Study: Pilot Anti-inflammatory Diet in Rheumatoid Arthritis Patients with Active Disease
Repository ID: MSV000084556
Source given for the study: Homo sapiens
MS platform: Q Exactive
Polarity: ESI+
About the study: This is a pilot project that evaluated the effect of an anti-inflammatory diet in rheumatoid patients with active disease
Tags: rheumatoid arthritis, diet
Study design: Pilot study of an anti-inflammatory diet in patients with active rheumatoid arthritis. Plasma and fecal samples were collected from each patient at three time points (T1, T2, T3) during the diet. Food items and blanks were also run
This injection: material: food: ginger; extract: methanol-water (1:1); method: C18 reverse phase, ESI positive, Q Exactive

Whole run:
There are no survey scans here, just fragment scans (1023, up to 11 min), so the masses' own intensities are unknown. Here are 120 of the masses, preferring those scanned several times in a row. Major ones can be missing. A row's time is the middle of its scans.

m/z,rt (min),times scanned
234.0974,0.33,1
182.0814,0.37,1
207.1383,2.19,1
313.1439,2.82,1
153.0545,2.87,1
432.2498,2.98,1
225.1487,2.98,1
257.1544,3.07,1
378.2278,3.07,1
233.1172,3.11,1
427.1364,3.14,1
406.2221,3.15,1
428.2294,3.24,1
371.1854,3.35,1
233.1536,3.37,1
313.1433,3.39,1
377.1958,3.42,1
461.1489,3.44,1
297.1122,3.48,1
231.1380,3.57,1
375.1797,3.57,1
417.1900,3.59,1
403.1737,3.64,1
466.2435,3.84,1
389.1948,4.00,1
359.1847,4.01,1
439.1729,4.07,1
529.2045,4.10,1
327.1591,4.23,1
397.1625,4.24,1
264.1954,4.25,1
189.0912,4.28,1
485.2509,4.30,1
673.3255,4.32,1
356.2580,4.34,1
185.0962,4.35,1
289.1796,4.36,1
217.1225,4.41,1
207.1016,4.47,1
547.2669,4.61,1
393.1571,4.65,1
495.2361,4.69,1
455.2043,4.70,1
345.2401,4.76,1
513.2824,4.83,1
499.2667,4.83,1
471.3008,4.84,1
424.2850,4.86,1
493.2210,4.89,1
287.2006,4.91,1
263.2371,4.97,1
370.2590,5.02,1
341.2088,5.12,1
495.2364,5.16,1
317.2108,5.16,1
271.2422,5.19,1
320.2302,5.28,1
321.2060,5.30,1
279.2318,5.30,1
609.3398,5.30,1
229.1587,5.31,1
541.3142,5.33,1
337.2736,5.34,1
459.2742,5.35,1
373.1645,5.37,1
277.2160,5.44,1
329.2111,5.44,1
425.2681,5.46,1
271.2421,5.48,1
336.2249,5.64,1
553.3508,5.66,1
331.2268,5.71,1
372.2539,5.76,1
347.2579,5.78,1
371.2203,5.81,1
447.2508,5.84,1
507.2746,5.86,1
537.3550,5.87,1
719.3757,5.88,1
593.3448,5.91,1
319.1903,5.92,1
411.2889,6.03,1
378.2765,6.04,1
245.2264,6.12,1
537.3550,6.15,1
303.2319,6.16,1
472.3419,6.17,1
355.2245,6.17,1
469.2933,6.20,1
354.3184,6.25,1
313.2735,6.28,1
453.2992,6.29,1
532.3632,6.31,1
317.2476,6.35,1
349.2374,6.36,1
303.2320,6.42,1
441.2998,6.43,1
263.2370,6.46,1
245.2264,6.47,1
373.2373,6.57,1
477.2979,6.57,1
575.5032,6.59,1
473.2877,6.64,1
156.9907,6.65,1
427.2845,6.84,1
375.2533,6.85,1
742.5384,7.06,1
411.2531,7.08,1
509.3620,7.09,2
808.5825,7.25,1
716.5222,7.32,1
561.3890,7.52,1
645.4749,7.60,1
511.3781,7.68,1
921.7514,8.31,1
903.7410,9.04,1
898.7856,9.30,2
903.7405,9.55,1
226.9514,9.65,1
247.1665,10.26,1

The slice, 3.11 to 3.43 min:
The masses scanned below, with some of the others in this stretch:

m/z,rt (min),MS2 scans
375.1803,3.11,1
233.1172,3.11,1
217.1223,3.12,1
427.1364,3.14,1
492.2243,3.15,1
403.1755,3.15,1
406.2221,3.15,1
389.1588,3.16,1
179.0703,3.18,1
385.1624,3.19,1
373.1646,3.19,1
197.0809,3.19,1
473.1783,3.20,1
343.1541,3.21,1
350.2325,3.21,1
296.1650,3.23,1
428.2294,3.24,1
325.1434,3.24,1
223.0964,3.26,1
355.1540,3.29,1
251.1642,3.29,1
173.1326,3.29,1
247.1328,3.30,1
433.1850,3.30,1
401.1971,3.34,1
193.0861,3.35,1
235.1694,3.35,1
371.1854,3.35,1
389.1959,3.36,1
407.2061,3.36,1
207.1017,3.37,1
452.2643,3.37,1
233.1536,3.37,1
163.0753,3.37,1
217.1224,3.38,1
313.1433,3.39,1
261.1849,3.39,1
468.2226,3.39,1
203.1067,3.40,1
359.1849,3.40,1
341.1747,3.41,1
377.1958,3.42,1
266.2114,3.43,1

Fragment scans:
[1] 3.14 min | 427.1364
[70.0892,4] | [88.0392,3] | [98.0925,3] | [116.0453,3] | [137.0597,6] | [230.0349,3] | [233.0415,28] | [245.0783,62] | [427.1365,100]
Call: Ion formula probably C21H24NaO8+.
Assigned peaks:
m/z 427.1365 C21H24NaO8+ precursor
m/z 245.0783 C12H14NaO4+
m/z 233.0415 C10H10NaO5+

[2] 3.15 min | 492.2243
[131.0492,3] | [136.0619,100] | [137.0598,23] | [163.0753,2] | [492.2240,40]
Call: Low-mass fragments fit 136.0619 C5H6N5+. Often a marker: 136.0619 (protonated adenine); isomers are possible. Formula candidates: C26H30N5O5+ 0.19.

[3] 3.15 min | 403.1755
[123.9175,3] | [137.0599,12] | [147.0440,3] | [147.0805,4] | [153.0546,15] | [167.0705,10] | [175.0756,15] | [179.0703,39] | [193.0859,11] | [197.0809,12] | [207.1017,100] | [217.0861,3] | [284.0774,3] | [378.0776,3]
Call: The ion is C22H27O7+.
Assigned peaks:
m/z 207.1017 C12H15O3+
m/z 197.0809 C10H13O4+
m/z 193.0859 C11H13O3+
m/z 179.0703 C10H11O3+
m/z 175.0756 C11H11O2+
m/z 167.0705 C9H11O3+
m/z 153.0546 C8H9O3+
m/z 147.0805 C10H11O+

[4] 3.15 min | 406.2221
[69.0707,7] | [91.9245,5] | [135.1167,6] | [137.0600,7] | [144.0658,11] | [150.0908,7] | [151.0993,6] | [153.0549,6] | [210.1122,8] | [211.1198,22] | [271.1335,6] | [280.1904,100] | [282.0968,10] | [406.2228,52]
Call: Low-mass fragments fit 153.0549 C8H9O3+, 144.0658 C6H10NO3+, 135.1167 C10H15+.

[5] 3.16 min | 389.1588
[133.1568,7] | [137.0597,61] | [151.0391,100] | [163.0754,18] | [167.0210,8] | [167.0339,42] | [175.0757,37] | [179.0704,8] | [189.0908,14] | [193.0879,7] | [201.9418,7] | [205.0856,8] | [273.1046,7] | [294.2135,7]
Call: Ion formula probably C21H25O7+.
Ranked candidates for C21H24O7 [M+H]+:
COc1cc(C(=O)CC2CC(O)CC(c3ccc(O)c(OC)c3)O2)ccc1O: 0.06
COc1cc(CC2OC(CC(=O)c3ccc(O)c(OC)c3)CC2O)ccc1O: 0.05
not listed: 0.89
Assigned peaks:
m/z 205.0856 C12H13O3+
m/z 189.0908 C12H13O2+
m/z 179.0704 C10H11O3+
m/z 175.0757 C11H11O2+
m/z 167.0339 C8H7O4+
m/z 163.0754 C10H11O2+
m/z 151.0391 C8H7O3+

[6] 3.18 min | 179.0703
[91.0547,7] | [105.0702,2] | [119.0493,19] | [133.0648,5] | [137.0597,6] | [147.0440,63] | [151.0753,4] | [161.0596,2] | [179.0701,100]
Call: The ion is C10H11O3+. May be an in-source fragment.
Assigned peaks:
m/z 179.0701 C10H11O3+ precursor
m/z 151.0753 C9H11O2+ (CO lost)
m/z 147.0440 C9H7O2+ (CH4O lost)
m/z 133.0648 C9H9O+ (CH2O2 lost)
m/z 119.0493 C8H7O+ (C2H4O2 lost)
m/z 91.0547 C7H7+ (C3H4O3 lost)

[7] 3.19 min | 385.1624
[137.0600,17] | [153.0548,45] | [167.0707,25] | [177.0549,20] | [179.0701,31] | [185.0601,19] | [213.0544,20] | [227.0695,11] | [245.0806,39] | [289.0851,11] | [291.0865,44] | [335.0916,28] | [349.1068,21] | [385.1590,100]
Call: Low-mass fragments fit 167.0707 C9H11O3+, 153.0548 C8H9O3+. Formula candidates: C20H26NaO6+ 0.11.

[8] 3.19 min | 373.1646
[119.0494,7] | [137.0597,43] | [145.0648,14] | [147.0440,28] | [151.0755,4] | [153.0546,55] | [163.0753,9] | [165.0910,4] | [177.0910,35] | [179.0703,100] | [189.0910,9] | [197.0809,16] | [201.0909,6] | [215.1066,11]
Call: The ion is C21H25O6+. Class: Diarylheptanoids.
Assigned peaks:
m/z 215.1066 C14H15O2+
m/z 201.0909 C13H13O2+
m/z 197.0809 C10H13O4+
m/z 189.0910 C12H13O2+
m/z 179.0703 C10H11O3+
m/z 177.0910 C11H13O2+
m/z 163.0753 C10H11O2+
m/z 153.0546 C8H9O3+
m/z 147.0440 C9H7O2+
m/z 145.0648 C10H9O+
m/z 119.0494 C8H7O+

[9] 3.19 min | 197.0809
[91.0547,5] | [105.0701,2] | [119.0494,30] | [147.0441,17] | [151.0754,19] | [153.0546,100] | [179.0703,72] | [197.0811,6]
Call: The ion is C10H13O4+.
Assigned peaks:
m/z 197.0811 C10H13O4+ precursor
m/z 179.0703 C10H11O3+ (H2O lost)
m/z 153.0546 C8H9O3+ (C2H4O lost)
m/z 151.0754 C9H11O2+ (CH2O2 lost)
m/z 147.0441 C9H7O2+
m/z 119.0494 C8H7O+ (C2H6O3 lost)
m/z 91.0547 C7H7+

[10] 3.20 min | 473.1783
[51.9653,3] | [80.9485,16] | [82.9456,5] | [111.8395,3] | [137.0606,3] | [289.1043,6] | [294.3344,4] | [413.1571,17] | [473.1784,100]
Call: Ion formula probably C23H30NaO9+.

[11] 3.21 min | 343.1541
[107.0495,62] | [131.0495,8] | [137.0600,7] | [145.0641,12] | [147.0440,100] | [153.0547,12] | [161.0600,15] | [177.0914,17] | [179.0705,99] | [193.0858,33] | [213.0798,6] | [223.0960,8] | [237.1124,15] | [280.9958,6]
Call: The ion is C20H23O5+. Class: Diarylheptanoids.
Assigned peaks:
m/z 237.1124 C13H17O4+
m/z 223.0960 C12H15O4+
m/z 193.0858 C11H13O3+
m/z 179.0705 C10H11O3+
m/z 177.0914 C11H13O2+
m/z 161.0600 C10H9O2+
m/z 153.0547 C8H9O3+
m/z 147.0440 C9H7O2+
m/z 145.0641 C10H9O+
m/z 131.0495 C9H7O+
m/z 107.0495 C7H7O+

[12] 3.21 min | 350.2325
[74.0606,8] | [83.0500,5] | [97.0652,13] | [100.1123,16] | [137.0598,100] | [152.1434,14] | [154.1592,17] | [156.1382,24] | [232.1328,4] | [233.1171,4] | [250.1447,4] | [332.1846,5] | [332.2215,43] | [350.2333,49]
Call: The ion is C20H32NO4+.
Assigned peaks:
m/z 350.2333 C20H32NO4+ precursor
m/z 332.2215 C20H30NO3+ (H2O lost)
m/z 250.1447 C14H20NO3+
m/z 233.1171 C14H17O3+
m/z 232.1328 C14H18NO2+
m/z 156.1382 C9H18NO+
m/z 154.1592 C10H20N+
m/z 152.1434 C10H18N+
m/z 100.1123 C6H14N+
m/z 97.0652 C6H9O+
m/z 83.0500 C5H7O+
m/z 74.0606 C3H8NO+

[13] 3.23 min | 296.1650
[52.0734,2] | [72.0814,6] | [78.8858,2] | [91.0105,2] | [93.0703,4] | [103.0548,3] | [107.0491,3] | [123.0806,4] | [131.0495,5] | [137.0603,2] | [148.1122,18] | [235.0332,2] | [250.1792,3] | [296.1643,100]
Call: Ion formula probably C19H22NO2+.
Ranked candidates for C19H21NO2 [M+H]+:
[2-(dimethylamino)-1-phenylethyl] (E)-3-phenylprop-2-enoate, CN(C)CC(OC(=O)C=Cc1ccccc1)c1ccccc1: 0.10
CN(C(=O)C=Cc1ccccc1)C(CO)Cc1ccccc1: 0.05
not listed: 0.85
Assigned peaks:
m/z 296.1643 C19H22NO2+ precursor
m/z 148.1122 C10H14N+
m/z 131.0495 C9H7O+
m/z 123.0806 C8H11O+
m/z 107.0491 C7H7O+
m/z 103.0548 C8H7+
m/z 93.0703 C7H9+
m/z 72.0814 C4H10N+

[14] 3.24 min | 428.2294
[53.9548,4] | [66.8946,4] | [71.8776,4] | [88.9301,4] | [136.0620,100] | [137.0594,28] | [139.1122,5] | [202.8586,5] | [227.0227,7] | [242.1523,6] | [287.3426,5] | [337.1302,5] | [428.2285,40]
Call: Ion formula probably C22H30N5O4+.
Ranked candidates for C22H29N5O4 [M+H]+:
CCC(O)CCC(CC(=O)CCc1ccc(O)c(OC)c1)n1cnc2c(N)ncnc21 (in silico): 0.08
COc1cc(CCC(=O)CC(CCCCCO)n2cnc3c(N)ncnc32)ccc1O (in silico): 0.07
not listed: 0.85
Assigned peaks:
m/z 428.2285 C22H30N5O4+ precursor
m/z 139.1122 C9H15O+
m/z 136.0620 C5H6N5+

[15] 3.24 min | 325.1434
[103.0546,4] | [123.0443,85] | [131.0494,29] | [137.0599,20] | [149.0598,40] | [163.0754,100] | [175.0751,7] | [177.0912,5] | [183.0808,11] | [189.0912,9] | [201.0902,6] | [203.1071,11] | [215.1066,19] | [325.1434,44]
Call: The ion is C20H21O4+.
Assigned peaks:
m/z 325.1434 C20H21O4+ precursor
m/z 215.1066 C14H15O2+
m/z 203.1071 C13H15O2+
m/z 189.0912 C12H13O2+
m/z 183.0808 C13H11O+
m/z 177.0912 C11H13O2+
m/z 175.0751 C11H11O2+
m/z 163.0754 C10H11O2+
m/z 149.0598 C9H9O2+
m/z 131.0494 C9H7O+
m/z 123.0443 C7H7O2+
m/z 103.0546 C8H7+

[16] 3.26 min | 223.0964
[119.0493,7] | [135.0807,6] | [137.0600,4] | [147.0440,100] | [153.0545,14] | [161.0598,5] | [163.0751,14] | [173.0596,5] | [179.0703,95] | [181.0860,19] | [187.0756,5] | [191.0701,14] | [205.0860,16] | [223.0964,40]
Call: The ion is C12H15O4+.
Assigned peaks:
m/z 223.0964 C12H15O4+ precursor
m/z 205.0860 C12H13O3+ (H2O lost)
m/z 191.0701 C11H11O3+ (CH4O lost)
m/z 187.0756 C12H11O2+ (2 H2O lost)
m/z 181.0860 C10H13O3+ (C2H2O lost)
m/z 179.0703 C10H11O3+ (C2H4O lost)
m/z 173.0596 C11H9O2+
m/z 163.0751 C10H11O2+ (C2H4O2 lost)
m/z 161.0598 C10H9O2+ (C2H6O2 lost)
m/z 153.0545 C8H9O3+ (C4H6O lost)
m/z 147.0440 C9H7O2+ (C3H8O2 lost)
m/z 135.0807 C9H11O+ (C3H4O3 lost)
m/z 119.0493 C8H7O+

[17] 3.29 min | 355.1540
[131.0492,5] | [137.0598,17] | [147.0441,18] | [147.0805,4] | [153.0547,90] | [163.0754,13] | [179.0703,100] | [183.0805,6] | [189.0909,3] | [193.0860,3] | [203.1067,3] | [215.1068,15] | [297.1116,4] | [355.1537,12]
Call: The ion is C21H23O5+.
Assigned peaks:
m/z 355.1537 C21H23O5+ precursor
m/z 215.1068 C14H15O2+
m/z 183.0805 C13H11O+
m/z 179.0703 C10H11O3+
m/z 163.0754 C10H11O2+
m/z 153.0547 C8H9O3+
m/z 147.0441 C9H7O2+
m/z 131.0492 C9H7O+

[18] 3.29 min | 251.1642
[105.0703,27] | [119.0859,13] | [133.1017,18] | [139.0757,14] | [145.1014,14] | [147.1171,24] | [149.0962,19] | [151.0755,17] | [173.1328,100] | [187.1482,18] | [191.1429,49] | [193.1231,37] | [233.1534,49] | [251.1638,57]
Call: Likely formula C15H22O3 ([M+H]+, ion C15H23O3+).
Assigned peaks:
m/z 251.1638 C15H23O3+ precursor
m/z 233.1534 C15H21O2+ (H2O lost)
m/z 193.1231 C12H17O2+ (C3H6O lost)
m/z 191.1429 C13H19O+ (C2H4O2 lost)
m/z 187.1482 C14H19+ (CH2O2 + H2O lost)
m/z 173.1328 C13H17+ (C2H6O3 lost)
m/z 151.0755 C9H11O2+
m/z 149.0962 C10H13O+
m/z 147.1171 C11H15+
m/z 145.1014 C11H13+
m/z 139.0757 C8H11O2+
m/z 133.1017 C10H13+
m/z 119.0859 C9H11+
m/z 105.0703 C8H9+

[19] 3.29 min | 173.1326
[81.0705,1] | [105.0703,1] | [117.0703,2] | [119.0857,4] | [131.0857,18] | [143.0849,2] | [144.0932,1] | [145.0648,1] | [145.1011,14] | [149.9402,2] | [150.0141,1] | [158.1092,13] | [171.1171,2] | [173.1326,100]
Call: The ion is C13H17+.
Assigned peaks:
m/z 173.1326 C13H17+ precursor
m/z 158.1092 C12H14+•
m/z 145.1011 C11H13+ (C2H4 lost)
m/z 143.0849 C11H11+ (C2H6 lost)
m/z 131.0857 C10H11+ (C3H6 lost)
m/z 119.0857 C9H11+ (C4H6 lost)
m/z 117.0703 C9H9+ (C4H8 lost)
m/z 105.0703 C8H9+ (C5H8 lost)
m/z 81.0705 C6H9+ (C7H8 lost)

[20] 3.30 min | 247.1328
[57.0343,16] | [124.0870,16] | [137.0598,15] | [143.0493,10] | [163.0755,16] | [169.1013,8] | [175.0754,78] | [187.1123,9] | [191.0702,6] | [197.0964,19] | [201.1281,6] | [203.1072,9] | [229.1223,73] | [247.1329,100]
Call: The ion is C15H19O3+.
Assigned peaks:
m/z 247.1329 C15H19O3+ precursor
m/z 229.1223 C15H17O2+ (H2O lost)
m/z 203.1072 C13H15O2+ (C2H4O lost)
m/z 201.1281 C14H17O+ (CH2O2 lost)
m/z 197.0964 C14H13O+
m/z 191.0702 C11H11O3+ (C4H8 lost)
m/z 187.1123 C13H15O+ (C2H4O2 lost)
m/z 175.0754 C11H11O2+ (C4H8O lost)
m/z 169.1013 C13H13+ (C2H6O3 lost)
m/z 163.0755 C10H11O2+ (C5H8O lost)
m/z 143.0493 C10H7O+
m/z 57.0343 C3H5O+

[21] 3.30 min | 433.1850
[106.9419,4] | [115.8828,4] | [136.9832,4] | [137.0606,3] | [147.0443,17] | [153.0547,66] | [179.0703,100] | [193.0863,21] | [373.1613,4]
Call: Likely formula C23H28O8 ([M+H]+, ion C23H29O8+). Class: Diarylheptanoids.
Assigned peaks:
m/z 193.0863 C11H13O3+
m/z 179.0703 C10H11O3+
m/z 153.0547 C8H9O3+
m/z 147.0443 C9H7O2+

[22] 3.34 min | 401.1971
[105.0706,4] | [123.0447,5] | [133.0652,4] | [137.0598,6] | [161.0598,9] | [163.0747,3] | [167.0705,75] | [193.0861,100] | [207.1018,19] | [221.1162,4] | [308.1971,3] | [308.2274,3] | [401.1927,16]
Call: The ion is C23H29O6+.
Assigned peaks:
m/z 401.1927 C23H29O6+ precursor
m/z 207.1018 C12H15O3+
m/z 193.0861 C11H13O3+
m/z 167.0705 C9H11O3+
m/z 161.0598 C10H9O2+
m/z 133.0652 C9H9O+
m/z 123.0447 C7H7O2+
m/z 105.0706 C8H9+

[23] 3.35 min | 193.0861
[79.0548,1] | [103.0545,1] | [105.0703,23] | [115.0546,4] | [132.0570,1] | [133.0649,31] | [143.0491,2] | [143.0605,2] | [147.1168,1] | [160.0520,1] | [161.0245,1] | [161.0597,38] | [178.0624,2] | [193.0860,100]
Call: The ion is C11H13O3+. Class: Phenols.
Assigned peaks:
m/z 193.0860 C11H13O3+ precursor
m/z 161.0597 C10H9O2+ (CH4O lost)
m/z 143.0491 C10H7O+
m/z 133.0649 C9H9O+ (C2H4O2 lost)
m/z 115.0546 C9H7+ (C2H6O3 lost)
m/z 105.0703 C8H9+ (C3H4O3 lost)

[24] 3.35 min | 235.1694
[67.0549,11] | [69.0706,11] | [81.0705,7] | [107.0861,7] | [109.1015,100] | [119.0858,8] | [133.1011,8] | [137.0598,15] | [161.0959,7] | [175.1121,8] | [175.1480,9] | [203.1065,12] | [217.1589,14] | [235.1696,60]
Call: The ion is C15H23O2+.
Assigned peaks:
m/z 235.1696 C15H23O2+ precursor
m/z 217.1589 C15H21O+ (H2O lost)
m/z 175.1480 C13H19+ (C2H4O2 lost)
m/z 175.1121 C12H15O+ (C3H8O lost)
m/z 161.0959 C11H13O+ (C4H10O lost)
m/z 133.1011 C10H13+
m/z 119.0858 C9H11+
m/z 109.1015 C8H13+
m/z 107.0861 C8H11+
m/z 81.0705 C6H9+
m/z 69.0706 C5H9+
m/z 67.0549 C5H7+

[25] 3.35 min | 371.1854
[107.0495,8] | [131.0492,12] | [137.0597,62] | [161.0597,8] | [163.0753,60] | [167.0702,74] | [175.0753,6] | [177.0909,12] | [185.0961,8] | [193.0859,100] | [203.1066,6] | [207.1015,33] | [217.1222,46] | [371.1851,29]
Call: The ion is C22H27O5+. May be an in-source fragment.
Assigned peaks:
m/z 371.1851 C22H27O5+ precursor
m/z 217.1222 C14H17O2+
m/z 207.1015 C12H15O3+
m/z 203.1066 C13H15O2+
m/z 193.0859 C11H13O3+
m/z 185.0961 C13H13O+
m/z 177.0909 C11H13O2+
m/z 175.0753 C11H11O2+
m/z 167.0702 C9H11O3+
m/z 163.0753 C10H11O2+
m/z 161.0597 C10H9O2+
m/z 131.0492 C9H7O+
m/z 107.0495 C7H7O+

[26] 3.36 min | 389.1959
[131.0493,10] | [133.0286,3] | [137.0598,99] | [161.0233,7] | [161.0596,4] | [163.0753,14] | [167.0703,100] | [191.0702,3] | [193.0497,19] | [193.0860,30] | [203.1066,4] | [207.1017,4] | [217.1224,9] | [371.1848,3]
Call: The ion is C22H29O6+.
Assigned peaks:
m/z 217.1224 C14H17O2+
m/z 193.0860 C11H13O3+
m/z 193.0497 C10H9O4+
m/z 167.0703 C9H11O3+
m/z 163.0753 C10H11O2+
m/z 161.0233 C9H5O3+
m/z 131.0493 C9H7O+

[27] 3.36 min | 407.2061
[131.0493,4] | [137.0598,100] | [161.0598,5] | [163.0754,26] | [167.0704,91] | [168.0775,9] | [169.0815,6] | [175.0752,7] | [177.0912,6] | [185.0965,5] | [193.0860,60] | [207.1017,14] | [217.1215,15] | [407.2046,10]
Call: [M+H]+ of C22H30O7; best candidate, uncertain: COc1cc(CCC(O)CC(O)CCc2cc(OC)c(O)c(OC)c2)ccc1O. Class: Diarylheptanoids.
Ranked candidates for C22H30O7 [M+H]+:
COc1cc(CCC(O)CC(O)CCc2cc(OC)c(O)c(OC)c2)ccc1O: 0.66
not listed: 0.34
Assigned peaks:
m/z 407.2046 C22H31O7+ precursor
m/z 207.1017 C12H15O3+
m/z 193.0860 C11H13O3+
m/z 185.0965 C13H13O+
m/z 177.0912 C11H13O2+
m/z 175.0752 C11H11O2+
m/z 167.0704 C9H11O3+
m/z 163.0754 C10H11O2+
m/z 161.0598 C10H9O2+
m/z 131.0493 C9H7O+

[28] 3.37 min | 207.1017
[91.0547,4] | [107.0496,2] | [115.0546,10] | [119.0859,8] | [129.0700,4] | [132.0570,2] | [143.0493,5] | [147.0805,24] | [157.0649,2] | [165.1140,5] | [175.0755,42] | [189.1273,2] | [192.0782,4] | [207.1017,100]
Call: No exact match. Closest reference: Sinapyl alcohol, COc1cc(C=CCO)cc(OC)c1O ([M+H-H2O]+ 193.0859), shifted by +14.0157 (+CH2). That gives C12H15O3+. Treat the relationship as a lead only.
Assigned peaks:
m/z 207.1017 C12H15O3+ precursor
m/z 175.0755 C11H11O2+ (CH4O lost)
m/z 157.0649 C11H9O+
m/z 147.0805 C10H11O+ (C2H4O2 lost)
m/z 143.0493 C10H7O+
m/z 129.0700 C10H9+ (C2H6O3 lost)
m/z 119.0859 C9H11+ (C3H4O3 lost)
m/z 115.0546 C9H7+ (C3H8O3 lost)
m/z 91.0547 C7H7+

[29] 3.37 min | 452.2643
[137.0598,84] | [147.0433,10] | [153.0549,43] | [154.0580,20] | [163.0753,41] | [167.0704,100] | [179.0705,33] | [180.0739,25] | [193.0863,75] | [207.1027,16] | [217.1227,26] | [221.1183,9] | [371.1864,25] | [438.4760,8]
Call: Likely formula C24H34O7 ([M+NH4]+, ion C24H38NO7+).
Assigned peaks:
m/z 371.1864 C22H27O5+
m/z 221.1183 C13H17O3+
m/z 217.1227 C14H17O2+
m/z 207.1027 C12H15O3+
m/z 193.0863 C11H13O3+
m/z 179.0705 C10H11O3+
m/z 167.0704 C9H11O3+
m/z 163.0753 C10H11O2+
m/z 153.0549 C8H9O3+

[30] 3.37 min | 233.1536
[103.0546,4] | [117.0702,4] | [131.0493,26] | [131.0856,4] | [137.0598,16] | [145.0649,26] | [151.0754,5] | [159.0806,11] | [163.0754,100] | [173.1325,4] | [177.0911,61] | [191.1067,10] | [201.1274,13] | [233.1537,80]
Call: Appears at about the same time as scan 18, and together they fit one molecule, C15H22O3, as [M+H]+ there and [M+H-H2O]+ here. The ion is then C15H21O2+.
Assigned peaks:
m/z 233.1537 C15H21O2+ precursor
m/z 201.1274 C14H17O+ (CH4O lost)
m/z 191.1067 C12H15O2+ (C3H6 lost)
m/z 177.0911 C11H13O2+ (C4H8 lost)
m/z 173.1325 C13H17+ (C2H4O2 lost)
m/z 163.0754 C10H11O2+ (C5H10 lost)
m/z 159.0806 C11H11O+ (C4H10O lost)
m/z 151.0754 C9H11O2+ (C6H10 lost)
m/z 145.0649 C10H9O+ (C5H12O lost)
m/z 131.0856 C10H11+
m/z 131.0493 C9H7O+
m/z 117.0702 C9H9+

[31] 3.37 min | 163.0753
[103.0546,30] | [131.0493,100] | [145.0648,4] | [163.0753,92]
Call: Likely formula C10H10O2 ([M+H]+, ion C10H11O2+).
Ranked candidates:
2-benzylidene-3-methoxyoxirane, COC1OC1=Cc1ccccc1 as [M+H]+: 0.07
1-methoxy-3-methylidene-1H-2-benzofuran, C=C1OC(OC)c2ccccc21 as [M+H]+: 0.05
2-(3-hydroxyprop-1-en-1-yl)-6-methoxyphenol, COc1cccc(C=CCO)c1O as [M+H-H2O]+: 0.04
not listed: 0.84
Assigned peaks:
m/z 163.0753 C10H11O2+ precursor
m/z 131.0493 C9H7O+ (CH4O lost)
m/z 103.0546 C8H7+ (C2H4O2 lost)

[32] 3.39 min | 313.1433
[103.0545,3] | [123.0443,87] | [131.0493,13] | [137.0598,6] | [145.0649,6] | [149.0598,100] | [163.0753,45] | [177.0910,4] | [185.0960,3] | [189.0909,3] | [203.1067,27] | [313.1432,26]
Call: The ion is C19H21O4+.
Assigned peaks:
m/z 313.1432 C19H21O4+ precursor
m/z 203.1067 C13H15O2+
m/z 177.0910 C11H13O2+
m/z 163.0753 C10H11O2+
m/z 149.0598 C9H9O2+
m/z 145.0649 C10H9O+
m/z 131.0493 C9H7O+
m/z 123.0443 C7H7O2+

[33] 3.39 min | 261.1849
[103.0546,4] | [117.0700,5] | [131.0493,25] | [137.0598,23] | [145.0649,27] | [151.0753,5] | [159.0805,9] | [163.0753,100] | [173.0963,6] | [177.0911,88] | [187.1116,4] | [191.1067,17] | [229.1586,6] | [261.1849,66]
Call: The ion is C17H25O2+. Class: Phenols.
Assigned peaks:
m/z 261.1849 C17H25O2+ precursor
m/z 229.1586 C16H21O+ (CH4O lost)
m/z 191.1067 C12H15O2+ (C5H10 lost)
m/z 177.0911 C11H13O2+ (C6H12 lost)
m/z 173.0963 C12H13O+ (C5H12O lost)
m/z 163.0753 C10H11O2+ (C7H14 lost)
m/z 159.0805 C11H11O+
m/z 151.0753 C9H11O2+
m/z 145.0649 C10H9O+
m/z 131.0493 C9H7O+
m/z 117.0700 C9H9+

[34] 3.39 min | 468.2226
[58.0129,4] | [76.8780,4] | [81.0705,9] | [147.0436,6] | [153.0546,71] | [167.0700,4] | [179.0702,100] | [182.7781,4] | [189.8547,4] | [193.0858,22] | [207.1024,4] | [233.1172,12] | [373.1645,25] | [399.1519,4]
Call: [M+NH4]+ of C23H30O9; best candidate, uncertain: COc1cc(CCC(O)CC(CCc2cc(O)c(O)c(OC)c2)OC(C)=O)cc(O)c1O. Class: Diarylheptanoids.
Ranked candidates for C23H30O9 [M+NH4]+:
COc1cc(CCC(O)CC(CCc2cc(O)c(O)c(OC)c2)OC(C)=O)cc(O)c1O: 0.63
not listed: 0.37
Assigned peaks:
m/z 373.1645 C21H25O6+
m/z 233.1172 C14H17O3+
m/z 207.1024 C12H15O3+
m/z 193.0858 C11H13O3+
m/z 179.0702 C10H11O3+
m/z 153.0546 C8H9O3+
m/z 147.0436 C9H7O2+
m/z 81.0705 C6H9+

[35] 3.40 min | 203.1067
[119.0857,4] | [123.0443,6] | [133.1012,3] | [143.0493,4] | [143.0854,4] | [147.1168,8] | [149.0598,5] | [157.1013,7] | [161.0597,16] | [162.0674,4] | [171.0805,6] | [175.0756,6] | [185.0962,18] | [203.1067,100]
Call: The ion is C13H15O2+.
Assigned peaks:
m/z 203.1067 C13H15O2+ precursor
m/z 185.0962 C13H13O+ (H2O lost)
m/z 175.0756 C11H11O2+ (C2H4 lost)
m/z 171.0805 C12H11O+ (CH4O lost)
m/z 162.0674 C10H10O2+•
m/z 161.0597 C10H9O2+ (C3H6 lost)
m/z 157.1013 C12H13+ (CH2O2 lost)
m/z 149.0598 C9H9O2+ (C4H6 lost)
m/z 147.1168 C11H15+ (C2O2 lost)
m/z 143.0854 C11H11+ (C2H4O2 lost)
m/z 143.0493 C10H7O+ (C3H8O lost)
m/z 133.1012 C10H13+ (C3H2O2 lost)
m/z 123.0443 C7H7O2+ (C6H8 lost)
m/z 119.0857 C9H11+ (C4H4O2 lost)

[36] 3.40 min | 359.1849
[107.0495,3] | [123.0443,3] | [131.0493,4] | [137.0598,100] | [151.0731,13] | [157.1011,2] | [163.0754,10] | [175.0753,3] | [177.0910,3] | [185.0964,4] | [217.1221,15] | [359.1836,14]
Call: The ion is C21H27O5+.
Assigned peaks:
m/z 359.1836 C21H27O5+ precursor
m/z 217.1221 C14H17O2+
m/z 163.0754 C10H11O2+
m/z 131.0493 C9H7O+

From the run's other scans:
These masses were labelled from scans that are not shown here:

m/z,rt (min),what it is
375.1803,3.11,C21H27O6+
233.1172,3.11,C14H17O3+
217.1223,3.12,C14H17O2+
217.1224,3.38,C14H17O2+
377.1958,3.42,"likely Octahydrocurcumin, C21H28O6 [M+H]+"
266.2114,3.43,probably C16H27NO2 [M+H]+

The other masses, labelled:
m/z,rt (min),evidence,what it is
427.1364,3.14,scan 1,tentatively C21H24NaO8+
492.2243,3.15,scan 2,unknown
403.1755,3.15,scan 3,C22H27O7+
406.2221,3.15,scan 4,unknown
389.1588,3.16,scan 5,tentatively C21H25O7+
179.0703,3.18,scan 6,C10H11O3+
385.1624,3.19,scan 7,unknown
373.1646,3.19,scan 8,C21H25O6+
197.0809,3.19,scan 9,C10H13O4+
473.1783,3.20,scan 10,tentatively C23H30NaO9+
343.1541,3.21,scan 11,C20H23O5+
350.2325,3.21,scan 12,C20H32NO4+
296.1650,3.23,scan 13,tentatively C19H22NO2+
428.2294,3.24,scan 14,tentatively C22H30N5O4+
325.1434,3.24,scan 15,C20H21O4+
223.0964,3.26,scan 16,C12H15O4+
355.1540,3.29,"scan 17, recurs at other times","C21H23O5+ (perhaps background, or a peak's tail)"
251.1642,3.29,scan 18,probably C15H22O3 [M+H]+
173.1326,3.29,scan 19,C13H17+
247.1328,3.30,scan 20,C15H19O3+
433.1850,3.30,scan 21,probably C23H28O8 [M+H]+
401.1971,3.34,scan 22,C23H29O6+
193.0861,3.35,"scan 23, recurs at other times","C11H13O3+ (perhaps background, or a peak's tail)"
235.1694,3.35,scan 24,C15H23O2+
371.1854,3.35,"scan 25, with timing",probably [M+H-2H2O]+ of the molecule that gives 407.2061 (C22H30O7)
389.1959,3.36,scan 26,C22H29O6+
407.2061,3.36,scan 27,"tentatively COc1cc(CCC(O)CC(O)CCc2cc(OC)c(O)c(OC)c2)ccc1O, C22H30O7 [M+H]+"
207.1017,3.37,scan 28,C12H15O3+
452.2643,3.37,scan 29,probably C24H34O7 [M+NH4]+
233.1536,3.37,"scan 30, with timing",probably [M+H-H2O]+ of the molecule that gives 251.1642 (C15H22O3)
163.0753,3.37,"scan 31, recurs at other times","probably C10H10O2 [M+H]+ (perhaps background, or a peak's tail)"
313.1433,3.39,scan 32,C19H21O4+
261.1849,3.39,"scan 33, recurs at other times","C17H25O2+ (perhaps background, or a peak's tail)"
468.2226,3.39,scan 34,"tentatively COc1cc(CCC(O)CC(CCc2cc(O)c(O)c(OC)c2)OC(C)=O)cc(O)c1O, C23H30O9 [M+NH4]+"
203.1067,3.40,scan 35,C13H15O2+
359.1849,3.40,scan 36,C21H27O5+
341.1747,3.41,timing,probably [M+H-2H2O]+ of the molecule that gives 377.1958 (likely Octahydrocurcumin)

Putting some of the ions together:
- At 3.29 min, 2 masses probably come from one molecule, C15H22O3: 251.1642 [M+H]+ and 233.1536 [M+H-H2O]+.
- At 3.36 min, 2 masses probably come from one molecule, tentatively COc1cc(CCC(O)CC(O)CCc2cc(OC)c(O)c(OC)c2)ccc1O (C22H30O7): 407.2061 [M+H]+ and 371.1854 [M+H-2H2O]+.
- At 3.42 min, 2 masses probably come from one molecule, likely Octahydrocurcumin (C21H28O6): 377.1958 [M+H]+ and 341.1747 [M+H-2H2O]+.